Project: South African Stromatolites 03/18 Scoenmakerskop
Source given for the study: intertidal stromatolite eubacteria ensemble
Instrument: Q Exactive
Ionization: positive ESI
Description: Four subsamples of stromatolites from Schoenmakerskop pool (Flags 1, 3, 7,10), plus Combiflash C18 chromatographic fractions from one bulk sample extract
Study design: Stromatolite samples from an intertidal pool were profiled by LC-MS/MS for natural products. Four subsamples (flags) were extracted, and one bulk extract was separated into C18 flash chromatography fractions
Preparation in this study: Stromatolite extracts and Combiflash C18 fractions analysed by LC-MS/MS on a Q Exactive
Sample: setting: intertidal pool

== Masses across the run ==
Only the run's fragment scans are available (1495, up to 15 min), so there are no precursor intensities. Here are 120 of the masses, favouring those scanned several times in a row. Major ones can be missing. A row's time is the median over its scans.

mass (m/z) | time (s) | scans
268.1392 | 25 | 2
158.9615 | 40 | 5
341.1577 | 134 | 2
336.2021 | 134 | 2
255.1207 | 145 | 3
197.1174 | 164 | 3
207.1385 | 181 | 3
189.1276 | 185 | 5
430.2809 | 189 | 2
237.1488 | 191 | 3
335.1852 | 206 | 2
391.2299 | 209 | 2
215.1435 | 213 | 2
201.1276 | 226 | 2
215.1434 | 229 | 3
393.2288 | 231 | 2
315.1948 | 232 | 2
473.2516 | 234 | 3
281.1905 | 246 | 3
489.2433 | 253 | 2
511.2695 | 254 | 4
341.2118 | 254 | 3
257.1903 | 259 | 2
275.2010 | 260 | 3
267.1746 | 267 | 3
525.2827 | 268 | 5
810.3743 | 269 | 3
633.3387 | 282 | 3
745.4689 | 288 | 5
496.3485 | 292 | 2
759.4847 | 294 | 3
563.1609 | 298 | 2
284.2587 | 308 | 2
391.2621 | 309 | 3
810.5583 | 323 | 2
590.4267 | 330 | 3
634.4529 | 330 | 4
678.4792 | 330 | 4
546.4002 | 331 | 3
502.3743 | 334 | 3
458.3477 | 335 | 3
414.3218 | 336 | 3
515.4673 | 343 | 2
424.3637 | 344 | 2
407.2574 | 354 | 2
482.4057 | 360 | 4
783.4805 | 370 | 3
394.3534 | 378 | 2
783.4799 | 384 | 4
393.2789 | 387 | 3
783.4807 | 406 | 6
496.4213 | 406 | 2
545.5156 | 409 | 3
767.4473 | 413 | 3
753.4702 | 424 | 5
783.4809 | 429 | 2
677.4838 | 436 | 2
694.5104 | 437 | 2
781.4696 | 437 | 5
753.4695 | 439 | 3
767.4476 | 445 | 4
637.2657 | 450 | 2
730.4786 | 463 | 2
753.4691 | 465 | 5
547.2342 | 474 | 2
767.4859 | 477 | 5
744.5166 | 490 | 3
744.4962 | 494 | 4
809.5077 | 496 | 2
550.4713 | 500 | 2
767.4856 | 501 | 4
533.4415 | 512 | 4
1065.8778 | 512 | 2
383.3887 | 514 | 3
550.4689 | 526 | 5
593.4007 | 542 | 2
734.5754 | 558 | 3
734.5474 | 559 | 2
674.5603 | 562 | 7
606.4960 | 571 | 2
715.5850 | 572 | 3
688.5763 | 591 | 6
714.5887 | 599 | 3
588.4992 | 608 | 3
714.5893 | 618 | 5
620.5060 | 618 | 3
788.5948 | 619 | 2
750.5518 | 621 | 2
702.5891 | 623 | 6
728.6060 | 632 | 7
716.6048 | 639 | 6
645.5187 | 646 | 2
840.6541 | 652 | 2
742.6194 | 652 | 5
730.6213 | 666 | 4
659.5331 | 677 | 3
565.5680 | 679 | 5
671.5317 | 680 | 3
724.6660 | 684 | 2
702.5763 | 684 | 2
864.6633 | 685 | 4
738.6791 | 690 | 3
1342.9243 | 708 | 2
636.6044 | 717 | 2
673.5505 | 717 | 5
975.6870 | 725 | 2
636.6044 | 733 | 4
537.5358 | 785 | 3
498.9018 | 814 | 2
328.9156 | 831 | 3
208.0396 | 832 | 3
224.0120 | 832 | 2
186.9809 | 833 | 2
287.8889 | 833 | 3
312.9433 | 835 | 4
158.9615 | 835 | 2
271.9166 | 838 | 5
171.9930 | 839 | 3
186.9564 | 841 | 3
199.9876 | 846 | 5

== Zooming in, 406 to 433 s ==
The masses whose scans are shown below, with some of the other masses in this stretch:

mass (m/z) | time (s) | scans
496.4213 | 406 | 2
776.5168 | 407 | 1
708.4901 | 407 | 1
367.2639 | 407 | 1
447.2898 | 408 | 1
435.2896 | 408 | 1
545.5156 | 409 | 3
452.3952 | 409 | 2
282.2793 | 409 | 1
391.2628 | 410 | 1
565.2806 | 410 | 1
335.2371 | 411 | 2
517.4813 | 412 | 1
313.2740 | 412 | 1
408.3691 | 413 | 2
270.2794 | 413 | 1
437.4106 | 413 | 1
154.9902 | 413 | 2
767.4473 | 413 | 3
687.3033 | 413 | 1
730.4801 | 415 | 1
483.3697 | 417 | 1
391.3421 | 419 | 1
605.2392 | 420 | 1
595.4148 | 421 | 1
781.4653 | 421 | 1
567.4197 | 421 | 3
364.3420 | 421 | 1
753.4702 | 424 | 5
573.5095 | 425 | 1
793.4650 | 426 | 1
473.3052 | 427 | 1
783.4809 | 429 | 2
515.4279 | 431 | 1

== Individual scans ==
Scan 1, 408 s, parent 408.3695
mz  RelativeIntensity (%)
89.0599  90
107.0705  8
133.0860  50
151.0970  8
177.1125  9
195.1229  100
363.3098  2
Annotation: [M+NH4]+ of C22H46O5; a weak lead is 2-[2-[2-(2-tetradecoxyethoxy)ethoxy]ethoxy]ethanol, CCCCCCCCCCCCCCOCCOCCOCCOCCO or something close to it. Class: Organooxygen compounds.
Peak formulas, by exact mass: 107.0705 C4H11O3+; 151.0970 C6H15O4+; 195.1229 C8H19O5+

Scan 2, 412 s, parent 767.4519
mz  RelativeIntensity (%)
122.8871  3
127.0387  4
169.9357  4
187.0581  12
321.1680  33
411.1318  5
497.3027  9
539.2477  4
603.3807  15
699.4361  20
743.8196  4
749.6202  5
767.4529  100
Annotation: Ion C46H64NaO8+, likely [M+Na]+ of C46H64O8; structure open. Class: Prenol lipids.
Peak formulas, by exact mass: 127.0387 C6H7O3+; 187.0581 C6H12NaO5+; 321.1680 C16H26NaO5+; 497.3027 C32H42NaO3+; 603.3807 C40H52NaO3+; 767.4529 C46H64NaO8+ (precursor)

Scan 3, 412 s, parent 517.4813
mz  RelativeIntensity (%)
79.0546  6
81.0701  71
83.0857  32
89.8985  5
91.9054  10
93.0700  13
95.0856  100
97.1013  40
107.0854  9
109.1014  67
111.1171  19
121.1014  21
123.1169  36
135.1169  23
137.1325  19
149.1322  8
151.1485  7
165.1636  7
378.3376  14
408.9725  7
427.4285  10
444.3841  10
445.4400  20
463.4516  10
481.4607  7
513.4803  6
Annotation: Ion C31H65O5+, likely [M+H]+ of C31H64O5; structure open. Class: Fatty Acyls.
Peak formulas, by exact mass: 79.0546 C6H7+; 81.0701 C6H9+; 83.0857 C6H11+; 93.0700 C7H9+; 95.0856 C7H11+; 97.1013 C7H13+; 107.0854 C8H11+; 109.1014 C8H13+; 111.1171 C8H15+; 121.1014 C9H13+; 123.1169 C9H15+; 135.1169 C10H15+; 137.1325 C10H17+; 149.1322 C11H17+; 151.1485 C11H19+; 165.1636 C12H21+; 427.4285 C31H55+; 445.4400 C31H57O+; 463.4516 C31H59O2+; 481.4607 C31H61O3+

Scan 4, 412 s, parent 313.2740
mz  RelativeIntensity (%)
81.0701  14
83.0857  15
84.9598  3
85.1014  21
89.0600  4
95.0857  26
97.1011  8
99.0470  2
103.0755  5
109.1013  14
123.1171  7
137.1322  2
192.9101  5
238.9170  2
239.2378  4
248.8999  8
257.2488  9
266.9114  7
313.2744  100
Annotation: The ion is C19H37O3+. Class: Glycerolipids.
Peak formulas, by exact mass: 81.0701 C6H9+; 83.0857 C6H11+; 85.1014 C6H13+; 95.0857 C7H11+; 97.1011 C7H13+; 103.0755 C5H11O2+; 109.1013 C8H13+; 123.1171 C9H15+; 137.1322 C10H17+; 239.2378 C16H31O+; 257.2488 C16H33O2+; 313.2744 C19H37O3+ (precursor)

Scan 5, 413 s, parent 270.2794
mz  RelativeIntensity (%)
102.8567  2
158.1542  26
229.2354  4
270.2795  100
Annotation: Ion C17H36NO+, likely [M+H]+ of C17H35NO; structure open.
Possible structures for C17H35NO [M+H]+ (probability): 10% N-octylnonanamide, CCCCCCCCNC(=O)CCCCCCCC; 90% other
Peak formulas, by exact mass: 158.1542 C9H20NO+; 270.2795 C17H36NO+ (precursor)

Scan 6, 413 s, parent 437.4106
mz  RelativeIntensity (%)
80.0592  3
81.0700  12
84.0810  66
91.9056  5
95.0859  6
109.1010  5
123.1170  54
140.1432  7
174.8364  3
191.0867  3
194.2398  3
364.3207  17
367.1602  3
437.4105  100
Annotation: Ion C27H53N2O2+, likely [M+H]+ of C27H52N2O2; structure open.
Possible structures for C27H52N2O2 [M+H]+ (probability): 13% CCCCCCCCCCCCCCCCC(=O)C(=O)NC1CC(C)(C)NC(C)(C)C1 (in silico); 7% CCCCCCC(O)CC=CCCCCCCCC(=O)NC1CC(C)(C)NC(C)(C)C1 (in silico); 80% other
Peak formulas, by exact mass: 81.0700 C6H9+; 84.0810 C5H10N+; 95.0859 C7H11+; 109.1010 C8H13+; 123.1170 C9H15+; 140.1432 C9H18N+; 364.3207 C23H42NO2+; 437.4105 C27H53N2O2+ (precursor)

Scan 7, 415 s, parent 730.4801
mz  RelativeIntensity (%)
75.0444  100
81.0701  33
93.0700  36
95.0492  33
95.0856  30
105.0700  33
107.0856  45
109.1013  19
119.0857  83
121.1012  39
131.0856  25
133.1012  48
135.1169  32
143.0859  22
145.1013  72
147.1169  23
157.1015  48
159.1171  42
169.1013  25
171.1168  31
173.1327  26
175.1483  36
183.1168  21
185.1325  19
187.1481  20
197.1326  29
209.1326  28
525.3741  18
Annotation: Small ions: 173.1327 C13H17+, 171.1168 C13H15+, 169.1013 C13H13+, 159.1171 C12H15+, 157.1015 C12H13+, 147.1169 C11H15+, 145.1013 C11H13+, 143.0859 C11H11+, 135.1169 C10H15+, 133.1012 C10H13+, 131.0856 C10H11+, 121.1012 C9H13+, 119.0857 C9H11+, 109.1013 C8H13+, 107.0856 C8H11+, 105.0700 C8H9+, 95.0856 C7H11+, 95.0492 C6H7O+, 93.0700 C7H9+, 81.0701 C6H9+, 75.0444 C3H7O2+. Formula candidates: C42H69NO7P+, score 0.25.

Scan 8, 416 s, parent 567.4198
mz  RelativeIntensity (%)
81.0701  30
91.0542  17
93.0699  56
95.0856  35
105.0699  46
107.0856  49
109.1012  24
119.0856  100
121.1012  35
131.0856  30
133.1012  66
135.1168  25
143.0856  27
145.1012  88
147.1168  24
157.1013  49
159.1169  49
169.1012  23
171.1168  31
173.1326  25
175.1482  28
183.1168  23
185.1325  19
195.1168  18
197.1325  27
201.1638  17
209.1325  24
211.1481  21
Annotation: The ion is C40H55O2+. Class: Prenol lipids.
Peak formulas, by exact mass: 81.0701 C6H9+; 91.0542 C7H7+; 93.0699 C7H9+; 95.0856 C7H11+; 105.0699 C8H9+; 107.0856 C8H11+; 109.1012 C8H13+; 119.0856 C9H11+; 121.1012 C9H13+; 131.0856 C10H11+; 133.1012 C10H13+; 135.1168 C10H15+; 143.0856 C11H11+; 145.1012 C11H13+; 147.1168 C11H15+; 157.1013 C12H13+; 159.1169 C12H15+; 169.1012 C13H13+; 171.1168 C13H15+; 173.1326 C13H17+; 175.1482 C13H19+; 183.1168 C14H15+; 185.1325 C14H17+; 195.1168 C15H15+; 197.1325 C15H17+; 201.1638 C15H21+; 209.1325 C16H17+; 211.1481 C16H19+

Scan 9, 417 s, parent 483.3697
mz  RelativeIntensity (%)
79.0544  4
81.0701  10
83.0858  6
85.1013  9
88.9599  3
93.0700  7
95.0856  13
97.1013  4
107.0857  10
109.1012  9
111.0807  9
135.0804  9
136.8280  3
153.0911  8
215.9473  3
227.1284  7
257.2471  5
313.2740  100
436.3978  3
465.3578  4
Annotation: Formula candidates: C28H51O6+, score 0.82. If right, neutral C28H50O6, [M+H]+. If C28H51O6+: fragments: 313.2740 C19H37O3+, 257.2471 C16H33O2+, 227.1284 C12H19O4+, 153.0911 C9H13O2+, 135.0804 C9H11O+, 111.0807 C7H11O+, 109.1012 C8H13+, 107.0857 C8H11+, 97.1013 C7H13+, 95.0856 C7H11+, 93.0700 C7H9+, 85.1013 C6H13+, 83.0858 C6H11+, 81.0701 C6H9+, 79.0544 C6H7+.

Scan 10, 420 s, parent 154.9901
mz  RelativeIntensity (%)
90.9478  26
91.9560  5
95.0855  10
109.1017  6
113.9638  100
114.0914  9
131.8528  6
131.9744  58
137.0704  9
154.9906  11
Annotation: Likely iron adduct ion: FeC4H7N2O+.

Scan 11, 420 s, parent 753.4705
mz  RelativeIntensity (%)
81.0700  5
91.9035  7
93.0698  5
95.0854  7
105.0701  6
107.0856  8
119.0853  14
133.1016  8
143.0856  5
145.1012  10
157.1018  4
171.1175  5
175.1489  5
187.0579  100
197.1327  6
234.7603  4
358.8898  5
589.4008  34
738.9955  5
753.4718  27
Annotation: Ion C46H66NaO7+, likely [M+Na]+ of C46H66O7; structure open. Class: Prenol lipids.
Possible structures for C46H66O7 [M+Na]+ (probability): 13% Myxoxanthophyll, CC(C=CC=C(C)C=CC=C(C)C=CC(OC1OC(C)C(O)C(O)C1O)C(C)(C)O)=CC=CC=C(C)C=CC=C(C)C=CC1=C(C)CC(O)CC1(C)C; 87% other
Peak formulas, by exact mass: 81.0700 C6H9+; 93.0698 C7H9+; 95.0854 C7H11+; 105.0701 C8H9+; 107.0856 C8H11+; 119.0853 C9H11+; 133.1016 C10H13+; 143.0856 C11H11+; 145.1012 C11H13+; 171.1175 C13H15+; 175.1489 C13H19+; 187.0579 C6H12NaO5+; 197.1327 C15H17+; 589.4008 C40H54NaO2+; 753.4718 C46H66NaO7+ (precursor)

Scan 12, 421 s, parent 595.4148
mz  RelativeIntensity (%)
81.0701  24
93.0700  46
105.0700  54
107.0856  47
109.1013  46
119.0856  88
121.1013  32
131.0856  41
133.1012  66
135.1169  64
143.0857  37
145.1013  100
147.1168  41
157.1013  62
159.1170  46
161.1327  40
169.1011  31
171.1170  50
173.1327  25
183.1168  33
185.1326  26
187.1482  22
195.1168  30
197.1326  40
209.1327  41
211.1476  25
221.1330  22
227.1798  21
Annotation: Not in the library, but it fragments like Astaxanthin (CC(C=CC=C(C)C=CC1C(C)C(=O)C(=O)CC1(C)C)=CC=CC=C(C)C=CC=C(C)C=CC1C(C)C(=O)C(=O)CC1(C)C) offset by -1.9793 = +CH2 -O. Formula C41H54O3, [M+H]+. The formula is firmer than the structure.
Peak formulas, by exact mass: 81.0701 C6H9+; 93.0700 C7H9+; 105.0700 C8H9+; 107.0856 C8H11+; 109.1013 C8H13+; 119.0856 C9H11+; 121.1013 C9H13+; 131.0856 C10H11+; 133.1012 C10H13+; 135.1169 C10H15+; 143.0857 C11H11+; 145.1013 C11H13+; 147.1168 C11H15+; 157.1013 C12H13+; 159.1170 C12H15+; 161.1327 C12H17+; 169.1011 C13H13+; 171.1170 C13H15+; 173.1327 C13H17+; 183.1168 C14H15+; 185.1326 C14H17+; 187.1482 C14H19+; 195.1168 C15H15+; 197.1326 C15H17+; 209.1327 C16H17+; 211.1476 C16H19+; 221.1330 C17H17+

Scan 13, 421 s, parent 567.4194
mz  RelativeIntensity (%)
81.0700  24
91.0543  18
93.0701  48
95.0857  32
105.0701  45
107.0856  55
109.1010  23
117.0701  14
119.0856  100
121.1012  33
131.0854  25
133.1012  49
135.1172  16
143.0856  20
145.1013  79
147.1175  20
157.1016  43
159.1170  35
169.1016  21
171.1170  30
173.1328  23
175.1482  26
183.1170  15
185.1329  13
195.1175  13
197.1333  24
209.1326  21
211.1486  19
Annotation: The ion is C40H55O2+. Class: Prenol lipids.
Peak formulas, by exact mass: 81.0700 C6H9+; 91.0543 C7H7+; 93.0701 C7H9+; 95.0857 C7H11+; 105.0701 C8H9+; 107.0856 C8H11+; 109.1010 C8H13+; 117.0701 C9H9+; 119.0856 C9H11+; 121.1012 C9H13+; 131.0854 C10H11+; 133.1012 C10H13+; 135.1172 C10H15+; 143.0856 C11H11+; 145.1013 C11H13+; 147.1175 C11H15+; 157.1016 C12H13+; 159.1170 C12H15+; 169.1016 C13H13+; 171.1170 C13H15+; 173.1328 C13H17+; 175.1482 C13H19+; 183.1170 C14H15+; 185.1329 C14H17+; 195.1175 C15H15+; 197.1333 C15H17+; 209.1326 C16H17+; 211.1486 C16H19+

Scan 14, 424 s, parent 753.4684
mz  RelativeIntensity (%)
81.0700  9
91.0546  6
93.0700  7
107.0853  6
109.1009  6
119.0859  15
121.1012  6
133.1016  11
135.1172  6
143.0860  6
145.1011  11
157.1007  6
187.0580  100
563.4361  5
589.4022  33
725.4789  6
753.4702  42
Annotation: Ion C46H66NaO7+, likely [M+Na]+ of C46H66O7; structure open. Class: Prenol lipids.
Possible structures for C46H66O7 [M+Na]+ (probability): 13% Myxoxanthophyll, CC(C=CC=C(C)C=CC=C(C)C=CC(OC1OC(C)C(O)C(O)C1O)C(C)(C)O)=CC=CC=C(C)C=CC=C(C)C=CC1=C(C)CC(O)CC1(C)C; 87% other
Peak formulas, by exact mass: 81.0700 C6H9+; 91.0546 C7H7+; 93.0700 C7H9+; 107.0853 C8H11+; 109.1009 C8H13+; 119.0859 C9H11+; 121.1012 C9H13+; 133.1016 C10H13+; 135.1172 C10H15+; 143.0860 C11H11+; 145.1011 C11H13+; 157.1007 C12H13+; 187.0580 C6H12NaO5+; 589.4022 C40H54NaO2+; 753.4702 C46H66NaO7+ (precursor)

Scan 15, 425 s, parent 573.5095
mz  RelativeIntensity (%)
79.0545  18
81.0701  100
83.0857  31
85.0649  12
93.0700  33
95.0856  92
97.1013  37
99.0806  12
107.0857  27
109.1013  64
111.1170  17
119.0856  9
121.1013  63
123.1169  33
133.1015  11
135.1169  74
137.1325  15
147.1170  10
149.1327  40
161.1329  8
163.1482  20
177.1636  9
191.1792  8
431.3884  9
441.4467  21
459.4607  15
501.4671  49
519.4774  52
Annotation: Tentative composition C34H69O6+.
Peak formulas, by exact mass: 79.0545 C6H7+; 81.0701 C6H9+; 83.0857 C6H11+; 85.0649 C5H9O+; 93.0700 C7H9+; 95.0856 C7H11+; 97.1013 C7H13+; 99.0806 C6H11O+; 107.0857 C8H11+; 109.1013 C8H13+; 111.1170 C8H15+; 119.0856 C9H11+; 121.1013 C9H13+; 123.1169 C9H15+; 133.1015 C10H13+; 135.1169 C10H15+; 137.1325 C10H17+; 147.1170 C11H15+; 149.1327 C11H17+; 161.1329 C12H17+; 163.1482 C12H19+; 177.1636 C13H21+; 191.1792 C14H23+; 441.4467 C32H57+; 501.4671 C34H61O2+; 519.4774 C34H63O3+

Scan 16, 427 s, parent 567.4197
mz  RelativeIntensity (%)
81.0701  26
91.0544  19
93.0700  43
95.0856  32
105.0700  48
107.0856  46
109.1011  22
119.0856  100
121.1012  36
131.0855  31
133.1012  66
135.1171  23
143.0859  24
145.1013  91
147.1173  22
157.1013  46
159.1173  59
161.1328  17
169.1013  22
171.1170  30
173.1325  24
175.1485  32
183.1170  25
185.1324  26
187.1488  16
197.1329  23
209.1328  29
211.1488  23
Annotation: Ion C40H55O2+, likely [M+H]+ of C40H54O2; structure open. Class: Prenol lipids.
Peak formulas, by exact mass: 81.0701 C6H9+; 91.0544 C7H7+; 93.0700 C7H9+; 95.0856 C7H11+; 105.0700 C8H9+; 107.0856 C8H11+; 109.1011 C8H13+; 119.0856 C9H11+; 121.1012 C9H13+; 131.0855 C10H11+; 133.1012 C10H13+; 135.1171 C10H15+; 143.0859 C11H11+; 145.1013 C11H13+; 147.1173 C11H15+; 157.1013 C12H13+; 159.1173 C12H15+; 161.1328 C12H17+; 169.1013 C13H13+; 171.1170 C13H15+; 173.1325 C13H17+; 175.1485 C13H19+; 183.1170 C14H15+; 185.1324 C14H17+; 187.1488 C14H19+; 197.1329 C15H17+; 209.1328 C16H17+; 211.1488 C16H19+

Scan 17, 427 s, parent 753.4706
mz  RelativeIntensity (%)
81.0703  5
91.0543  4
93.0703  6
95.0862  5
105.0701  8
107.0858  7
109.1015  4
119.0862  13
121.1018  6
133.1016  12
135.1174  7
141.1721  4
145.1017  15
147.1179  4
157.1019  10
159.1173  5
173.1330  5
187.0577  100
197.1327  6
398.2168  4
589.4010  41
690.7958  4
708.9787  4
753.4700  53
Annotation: Ion C46H66NaO7+, likely [M+Na]+ of C46H66O7; structure open. Class: Prenol lipids.
Possible structures for C46H66O7 [M+Na]+ (probability): 13% Myxoxanthophyll, CC(C=CC=C(C)C=CC=C(C)C=CC(OC1OC(C)C(O)C(O)C1O)C(C)(C)O)=CC=CC=C(C)C=CC=C(C)C=CC1=C(C)CC(O)CC1(C)C; 87% other
Peak formulas, by exact mass: 81.0703 C6H9+; 93.0703 C7H9+; 95.0862 C7H11+; 105.0701 C8H9+; 107.0858 C8H11+; 109.1015 C8H13+; 119.0862 C9H11+; 121.1018 C9H13+; 133.1016 C10H13+; 135.1174 C10H15+; 145.1017 C11H13+; 147.1179 C11H15+; 157.1019 C12H13+; 159.1173 C12H15+; 173.1330 C13H17+; 187.0577 C6H12NaO5+; 197.1327 C15H17+; 589.4010 C40H54NaO2+; 753.4700 C46H66NaO7+ (precursor)

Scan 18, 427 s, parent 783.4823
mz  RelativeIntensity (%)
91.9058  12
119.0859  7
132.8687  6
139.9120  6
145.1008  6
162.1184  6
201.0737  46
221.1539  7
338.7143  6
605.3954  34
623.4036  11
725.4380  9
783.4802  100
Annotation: Ion C47H68NaO8+, likely [M+Na]+ of C47H68O8; structure open. Class: Prenol lipids.
Peak formulas, by exact mass: 119.0859 C9H11+; 145.1008 C11H13+; 201.0737 C7H14NaO5+; 221.1539 C14H21O2+; 605.3954 C40H54NaO3+; 725.4380 C44H62NaO7+; 783.4802 C47H68NaO8+ (precursor)

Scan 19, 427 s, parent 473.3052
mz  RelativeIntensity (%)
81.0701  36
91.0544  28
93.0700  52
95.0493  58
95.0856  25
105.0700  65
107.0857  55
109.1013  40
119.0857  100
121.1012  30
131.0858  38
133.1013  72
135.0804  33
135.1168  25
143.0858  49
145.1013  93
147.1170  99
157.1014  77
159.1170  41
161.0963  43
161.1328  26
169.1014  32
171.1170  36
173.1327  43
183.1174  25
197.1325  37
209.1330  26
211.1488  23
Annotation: Formula candidates: C32H41O3+, score 0.85. If right, neutral C32H40O3, [M+H]+. If C32H41O3+: assigned ions: 211.1488 C16H19+, 209.1330 C16H17+, 197.1325 C15H17+, 183.1174 C14H15+, 173.1327 C13H17+, 171.1170 C13H15+, 169.1014 C13H13+, 161.1328 C12H17+, 161.0963 C11H13O+, 159.1170 C12H15+, 157.1014 C12H13+, 147.1170 C11H15+, 145.1013 C11H13+, 143.0858 C11H11+, 135.1168 C10H15+, 135.0804 C9H11O+, 133.1013 C10H13+, 131.0858 C10H11+, 121.1012 C9H13+, 119.0857 C9H11+, 109.1013 C8H13+, 107.0857 C8H11+, 105.0700 C8H9+, 95.0856 C7H11+, 95.0493 C6H7O+, 93.0700 C7H9+, 91.0544 C7H7+, 81.0701 C6H9+.

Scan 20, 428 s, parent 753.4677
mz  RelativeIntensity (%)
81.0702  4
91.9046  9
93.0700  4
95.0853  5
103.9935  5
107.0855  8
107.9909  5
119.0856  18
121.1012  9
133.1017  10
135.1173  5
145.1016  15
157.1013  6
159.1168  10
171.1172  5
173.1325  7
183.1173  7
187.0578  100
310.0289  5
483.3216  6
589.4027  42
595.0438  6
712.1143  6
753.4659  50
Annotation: Small ions: 173.1325 C13H17+, 171.1172 C13H15+, 159.1168 C12H15+, 157.1013 C12H13+, 145.1016 C11H13+, 135.1173 C10H15+, 133.1017 C10H13+, 121.1012 C9H13+, 119.0856 C9H11+, 107.0855 C8H11+, 95.0853 C7H11+.

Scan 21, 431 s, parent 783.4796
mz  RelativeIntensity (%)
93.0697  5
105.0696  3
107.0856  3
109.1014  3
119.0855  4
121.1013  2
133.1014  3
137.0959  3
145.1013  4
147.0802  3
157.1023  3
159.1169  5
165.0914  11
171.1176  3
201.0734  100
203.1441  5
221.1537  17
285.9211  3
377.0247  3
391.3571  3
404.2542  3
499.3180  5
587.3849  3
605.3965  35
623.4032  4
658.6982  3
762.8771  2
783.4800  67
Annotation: Ion C47H68NaO8+, likely [M+Na]+ of C47H68O8; structure open.
Peak formulas, by exact mass: 93.0697 C7H9+; 119.0855 C9H11+; 145.1013 C11H13+; 159.1169 C12H15+; 165.0914 C10H13O2+; 201.0734 C7H14NaO5+; 203.1441 C14H19O+; 221.1537 C14H21O2+; 499.3180 C32H44NaO3+; 605.3965 C40H54NaO3+; 783.4800 C47H68NaO8+ (precursor)

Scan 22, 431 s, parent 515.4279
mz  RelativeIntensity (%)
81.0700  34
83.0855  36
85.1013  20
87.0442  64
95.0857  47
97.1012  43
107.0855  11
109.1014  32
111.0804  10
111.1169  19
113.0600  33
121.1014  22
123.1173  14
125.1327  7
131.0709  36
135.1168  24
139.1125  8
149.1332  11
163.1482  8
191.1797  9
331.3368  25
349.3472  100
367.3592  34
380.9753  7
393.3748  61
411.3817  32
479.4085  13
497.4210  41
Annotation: Small ions: 163.1482 C12H19+, 149.1332 C11H17+, 139.1125 C9H15O+, 135.1168 C10H15+, 131.0709 C6H11O3+, 125.1327 C9H17+, 123.1173 C9H15+, 121.1014 C9H13+, 113.0600 C6H9O2+, 111.1169 C8H15+, 111.0804 C7H11O+, 109.1014 C8H13+, 107.0855 C8H11+, 97.1012 C7H13+, 95.0857 C7H11+, 87.0442 C4H7O2+, 85.1013 C6H13+, 83.0855 C6H11+, 81.0700 C6H9+.

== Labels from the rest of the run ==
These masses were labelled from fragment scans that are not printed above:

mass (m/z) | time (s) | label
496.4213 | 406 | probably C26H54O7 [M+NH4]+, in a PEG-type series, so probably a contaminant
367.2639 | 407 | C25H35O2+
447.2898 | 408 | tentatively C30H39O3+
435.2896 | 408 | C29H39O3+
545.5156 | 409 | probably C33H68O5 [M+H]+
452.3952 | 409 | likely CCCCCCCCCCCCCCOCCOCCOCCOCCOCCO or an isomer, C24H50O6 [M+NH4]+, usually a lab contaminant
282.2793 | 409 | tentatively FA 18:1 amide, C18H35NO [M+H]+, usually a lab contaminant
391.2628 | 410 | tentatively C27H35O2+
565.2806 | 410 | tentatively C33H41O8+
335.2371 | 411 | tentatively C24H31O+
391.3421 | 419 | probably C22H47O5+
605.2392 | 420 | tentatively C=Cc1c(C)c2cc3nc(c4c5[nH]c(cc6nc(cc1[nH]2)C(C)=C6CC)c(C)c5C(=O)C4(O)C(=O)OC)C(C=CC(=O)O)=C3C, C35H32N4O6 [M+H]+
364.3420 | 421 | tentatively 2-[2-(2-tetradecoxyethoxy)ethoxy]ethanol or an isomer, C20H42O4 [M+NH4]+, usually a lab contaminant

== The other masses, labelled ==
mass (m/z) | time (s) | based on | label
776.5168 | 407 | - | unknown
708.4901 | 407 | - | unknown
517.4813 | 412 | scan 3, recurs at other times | probably C31H64O5 [M+H]+ (perhaps background, or a peak's tail)
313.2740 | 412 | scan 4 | C19H37O3+
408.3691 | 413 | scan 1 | tentatively 2-[2-[2-(2-tetradecoxyethoxy)ethoxy]ethoxy]ethanol or an isomer, C22H46O5 [M+NH4]+, usually a lab contaminant
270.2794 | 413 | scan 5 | probably C17H35NO [M+H]+
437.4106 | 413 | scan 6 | probably C27H52N2O2 [M+H]+
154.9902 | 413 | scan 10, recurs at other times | probably an iron adduct ion (perhaps background, or a peak's tail)
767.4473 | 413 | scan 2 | probably C46H64O8 [M+Na]+
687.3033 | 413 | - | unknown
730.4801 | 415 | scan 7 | unknown
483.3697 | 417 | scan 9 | unknown
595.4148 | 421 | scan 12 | probably C41H54O3 [M+H]+
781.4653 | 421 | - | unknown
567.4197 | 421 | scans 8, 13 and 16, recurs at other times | probably C40H54O2 [M+H]+ (perhaps background, or a peak's tail)
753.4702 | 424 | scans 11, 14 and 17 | probably C46H66O7 [M+Na]+
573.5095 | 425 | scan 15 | tentatively C34H69O6+
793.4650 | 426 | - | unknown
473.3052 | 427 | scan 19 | unknown
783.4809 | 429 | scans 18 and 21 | probably C47H68O8 [M+Na]+
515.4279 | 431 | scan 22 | unknown